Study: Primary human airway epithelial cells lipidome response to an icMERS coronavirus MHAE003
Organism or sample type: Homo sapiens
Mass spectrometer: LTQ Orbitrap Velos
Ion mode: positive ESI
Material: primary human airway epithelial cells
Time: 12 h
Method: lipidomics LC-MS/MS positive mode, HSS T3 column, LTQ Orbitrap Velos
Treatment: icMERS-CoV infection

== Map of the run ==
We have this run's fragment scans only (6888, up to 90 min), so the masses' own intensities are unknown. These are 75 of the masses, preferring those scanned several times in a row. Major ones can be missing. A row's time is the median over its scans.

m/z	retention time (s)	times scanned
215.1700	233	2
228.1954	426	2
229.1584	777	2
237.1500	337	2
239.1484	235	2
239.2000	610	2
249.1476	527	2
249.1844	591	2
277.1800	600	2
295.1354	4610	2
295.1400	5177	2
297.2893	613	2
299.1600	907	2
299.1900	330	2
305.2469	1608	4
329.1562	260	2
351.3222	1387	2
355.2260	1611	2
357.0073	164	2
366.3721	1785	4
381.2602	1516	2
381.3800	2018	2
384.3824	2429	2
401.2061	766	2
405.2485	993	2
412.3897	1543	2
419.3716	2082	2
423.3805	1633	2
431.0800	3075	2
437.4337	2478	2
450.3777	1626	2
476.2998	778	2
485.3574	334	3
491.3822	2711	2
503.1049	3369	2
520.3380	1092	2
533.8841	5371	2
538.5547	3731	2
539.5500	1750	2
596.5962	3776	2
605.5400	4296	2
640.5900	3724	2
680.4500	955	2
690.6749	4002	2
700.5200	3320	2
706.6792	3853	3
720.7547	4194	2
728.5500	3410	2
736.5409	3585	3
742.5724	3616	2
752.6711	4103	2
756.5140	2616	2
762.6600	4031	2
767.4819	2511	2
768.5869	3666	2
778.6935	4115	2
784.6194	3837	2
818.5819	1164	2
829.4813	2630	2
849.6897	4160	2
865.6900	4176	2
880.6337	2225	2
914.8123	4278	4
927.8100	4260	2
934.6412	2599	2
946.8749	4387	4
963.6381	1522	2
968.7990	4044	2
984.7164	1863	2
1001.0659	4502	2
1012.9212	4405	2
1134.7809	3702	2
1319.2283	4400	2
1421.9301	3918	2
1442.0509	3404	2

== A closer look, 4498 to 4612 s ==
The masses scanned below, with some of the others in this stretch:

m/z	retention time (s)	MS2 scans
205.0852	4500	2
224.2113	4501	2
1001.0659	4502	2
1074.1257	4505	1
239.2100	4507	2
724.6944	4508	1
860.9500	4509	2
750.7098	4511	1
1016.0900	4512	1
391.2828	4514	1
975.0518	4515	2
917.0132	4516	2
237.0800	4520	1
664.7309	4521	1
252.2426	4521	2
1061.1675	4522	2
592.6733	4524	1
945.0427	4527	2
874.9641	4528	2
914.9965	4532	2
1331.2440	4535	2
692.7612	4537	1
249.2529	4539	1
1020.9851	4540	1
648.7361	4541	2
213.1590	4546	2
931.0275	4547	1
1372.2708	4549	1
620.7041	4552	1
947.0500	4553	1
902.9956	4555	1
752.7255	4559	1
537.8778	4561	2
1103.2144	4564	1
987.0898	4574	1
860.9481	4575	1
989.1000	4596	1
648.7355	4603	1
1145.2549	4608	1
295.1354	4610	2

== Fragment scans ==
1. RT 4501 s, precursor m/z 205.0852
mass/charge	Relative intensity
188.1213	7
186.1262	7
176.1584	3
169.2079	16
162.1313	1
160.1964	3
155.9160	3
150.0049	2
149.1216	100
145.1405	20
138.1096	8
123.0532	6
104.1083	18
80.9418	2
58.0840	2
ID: Ion formula probably C12H13O3+. A better scan would help confirm this. Some main peaks are unassigned, so the spectrum may be mixed.

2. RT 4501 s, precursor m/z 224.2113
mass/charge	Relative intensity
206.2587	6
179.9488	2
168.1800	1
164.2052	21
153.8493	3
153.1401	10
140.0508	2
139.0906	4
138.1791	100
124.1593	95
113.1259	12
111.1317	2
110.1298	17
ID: Ion formula C13H26N3+; adduct and structure open. A better scan would help confirm this. Some main peaks are unassigned, so the spectrum may be mixed.

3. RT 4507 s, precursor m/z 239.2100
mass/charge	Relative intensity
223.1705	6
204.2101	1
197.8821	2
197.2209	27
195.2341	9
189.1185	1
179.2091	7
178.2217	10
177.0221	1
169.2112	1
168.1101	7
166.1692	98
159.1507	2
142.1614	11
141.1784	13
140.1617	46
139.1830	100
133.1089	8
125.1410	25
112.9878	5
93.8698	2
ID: Ion formula C14H27N2O+; adduct and structure open. A better scan would help confirm this. Some main peaks are unassigned, so the spectrum may be mixed.

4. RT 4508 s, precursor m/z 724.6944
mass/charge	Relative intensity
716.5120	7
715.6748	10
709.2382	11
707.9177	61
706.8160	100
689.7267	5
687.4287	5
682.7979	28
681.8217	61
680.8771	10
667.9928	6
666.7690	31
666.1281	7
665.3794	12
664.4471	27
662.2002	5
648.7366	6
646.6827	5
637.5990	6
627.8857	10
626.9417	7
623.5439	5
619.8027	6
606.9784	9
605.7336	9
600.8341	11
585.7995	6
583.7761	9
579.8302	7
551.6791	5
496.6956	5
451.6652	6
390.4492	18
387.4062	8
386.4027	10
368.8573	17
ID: Ion formula probably C49H90NO2+. Some main peaks are unassigned, so the spectrum may be mixed.

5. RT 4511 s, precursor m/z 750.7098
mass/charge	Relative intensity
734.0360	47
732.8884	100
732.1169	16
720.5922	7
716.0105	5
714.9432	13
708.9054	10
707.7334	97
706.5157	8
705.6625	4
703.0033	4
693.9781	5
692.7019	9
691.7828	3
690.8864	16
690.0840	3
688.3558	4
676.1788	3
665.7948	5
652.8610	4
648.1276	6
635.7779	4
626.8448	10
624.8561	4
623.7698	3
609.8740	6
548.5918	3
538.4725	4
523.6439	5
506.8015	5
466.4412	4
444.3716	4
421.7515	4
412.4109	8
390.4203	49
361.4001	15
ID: Ion formula probably C51H92NO2+.

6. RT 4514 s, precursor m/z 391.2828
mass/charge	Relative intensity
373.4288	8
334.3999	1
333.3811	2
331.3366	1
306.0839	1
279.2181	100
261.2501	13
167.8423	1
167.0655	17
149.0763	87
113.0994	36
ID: Ion formula probably C24H39O4+. A better scan would help confirm this. Some main peaks are unassigned, so the spectrum may be mixed.

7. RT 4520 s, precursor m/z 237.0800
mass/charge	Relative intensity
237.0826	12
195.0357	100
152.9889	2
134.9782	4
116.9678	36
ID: Likely inorganic or metal-containing ion.

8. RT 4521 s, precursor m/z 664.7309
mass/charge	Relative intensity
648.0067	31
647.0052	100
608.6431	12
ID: Likely inorganic or metal-containing ion. A better scan would help confirm this.

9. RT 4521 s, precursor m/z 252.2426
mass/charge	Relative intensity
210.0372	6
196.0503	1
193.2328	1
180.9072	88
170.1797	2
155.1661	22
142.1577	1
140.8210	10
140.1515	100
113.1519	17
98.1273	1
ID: Ion formula C15H30N3+; adduct and structure open. A better scan would help confirm this. Some main peaks are unassigned, so the spectrum may be mixed.

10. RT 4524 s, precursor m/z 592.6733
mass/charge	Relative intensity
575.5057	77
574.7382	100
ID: Ion formula probably C41H86N+. A better scan would help confirm this.

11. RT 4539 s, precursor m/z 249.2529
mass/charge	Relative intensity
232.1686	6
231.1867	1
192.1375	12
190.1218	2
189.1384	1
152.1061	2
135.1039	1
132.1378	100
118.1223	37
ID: Low-mass fragments fit 132.1378 C7H18NO+, 118.1223 C6H16NO+. Formula: undetermined. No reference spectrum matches.

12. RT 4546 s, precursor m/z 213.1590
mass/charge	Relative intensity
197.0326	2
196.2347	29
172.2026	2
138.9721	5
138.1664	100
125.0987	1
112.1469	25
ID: Ion formula probably C11H21N2O2+. Some main peaks are unassigned, so the spectrum may be mixed.

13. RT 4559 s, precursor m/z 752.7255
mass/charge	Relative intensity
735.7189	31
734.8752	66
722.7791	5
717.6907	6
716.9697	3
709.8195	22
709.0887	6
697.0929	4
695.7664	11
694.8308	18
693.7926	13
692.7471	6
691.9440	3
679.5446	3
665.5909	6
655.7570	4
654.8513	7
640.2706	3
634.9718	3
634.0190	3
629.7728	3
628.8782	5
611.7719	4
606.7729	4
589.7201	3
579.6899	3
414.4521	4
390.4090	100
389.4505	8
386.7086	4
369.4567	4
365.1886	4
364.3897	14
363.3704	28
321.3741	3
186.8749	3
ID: Ion formula probably C51H94NO2+.

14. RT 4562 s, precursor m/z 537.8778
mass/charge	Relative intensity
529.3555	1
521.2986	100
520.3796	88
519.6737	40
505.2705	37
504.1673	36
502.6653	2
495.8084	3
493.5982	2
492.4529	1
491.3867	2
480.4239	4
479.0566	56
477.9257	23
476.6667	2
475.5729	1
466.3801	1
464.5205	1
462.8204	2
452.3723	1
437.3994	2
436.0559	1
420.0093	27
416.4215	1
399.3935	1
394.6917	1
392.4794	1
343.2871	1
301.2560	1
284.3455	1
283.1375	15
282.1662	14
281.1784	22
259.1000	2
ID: Likely inorganic or metal-containing ion. A better scan would help confirm this.

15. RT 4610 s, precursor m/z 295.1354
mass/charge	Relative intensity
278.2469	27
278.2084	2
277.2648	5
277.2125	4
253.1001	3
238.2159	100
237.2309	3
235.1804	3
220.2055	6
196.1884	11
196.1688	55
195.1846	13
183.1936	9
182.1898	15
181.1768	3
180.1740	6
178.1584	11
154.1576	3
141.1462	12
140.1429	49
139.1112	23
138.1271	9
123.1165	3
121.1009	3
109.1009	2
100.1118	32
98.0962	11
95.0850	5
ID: Low-mass fragments fit 100.1118 C6H14N+. Formula: undetermined. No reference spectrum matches.

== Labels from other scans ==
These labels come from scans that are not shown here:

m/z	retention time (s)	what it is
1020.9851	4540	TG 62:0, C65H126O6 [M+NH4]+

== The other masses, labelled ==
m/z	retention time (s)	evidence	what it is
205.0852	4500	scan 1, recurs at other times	tentatively C12H13O3+ (the spectrum may be mixed) (perhaps background, or a peak's tail)
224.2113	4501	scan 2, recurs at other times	probably C13H26N3+ (the spectrum may be mixed) (perhaps background, or a peak's tail)
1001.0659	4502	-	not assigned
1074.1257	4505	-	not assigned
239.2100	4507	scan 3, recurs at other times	probably C14H27N2O+ (the spectrum may be mixed) (perhaps background, or a peak's tail)
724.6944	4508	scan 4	tentatively C49H90NO2+ (the spectrum may be mixed)
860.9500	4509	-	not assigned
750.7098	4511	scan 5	tentatively C51H92NO2+
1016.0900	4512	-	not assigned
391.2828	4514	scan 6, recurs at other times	tentatively C24H39O4+ (the spectrum may be mixed) (perhaps background, or a peak's tail)
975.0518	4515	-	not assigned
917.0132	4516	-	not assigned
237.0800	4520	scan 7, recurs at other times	probably an inorganic or metal-containing ion (perhaps background, or a peak's tail)
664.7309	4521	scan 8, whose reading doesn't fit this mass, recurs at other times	not assigned (perhaps background, or a peak's tail)
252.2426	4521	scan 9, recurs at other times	probably C15H30N3+ (the spectrum may be mixed) (perhaps background, or a peak's tail)
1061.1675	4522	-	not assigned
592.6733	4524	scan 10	tentatively C41H86N+
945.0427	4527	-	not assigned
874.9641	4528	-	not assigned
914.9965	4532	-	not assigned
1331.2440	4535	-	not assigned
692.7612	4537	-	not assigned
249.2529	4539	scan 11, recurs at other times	not assigned (perhaps background, or a peak's tail)
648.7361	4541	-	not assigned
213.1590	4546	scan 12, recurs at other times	tentatively C11H21N2O2+ (the spectrum may be mixed) (perhaps background, or a peak's tail)
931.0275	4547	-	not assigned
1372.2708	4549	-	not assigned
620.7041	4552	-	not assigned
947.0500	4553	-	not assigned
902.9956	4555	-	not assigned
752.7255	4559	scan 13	tentatively C51H94NO2+
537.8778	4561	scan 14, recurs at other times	probably an inorganic or metal-containing ion (perhaps background, or a peak's tail)
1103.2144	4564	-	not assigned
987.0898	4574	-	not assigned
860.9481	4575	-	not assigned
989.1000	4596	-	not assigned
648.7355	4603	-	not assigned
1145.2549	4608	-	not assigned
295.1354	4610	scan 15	not assigned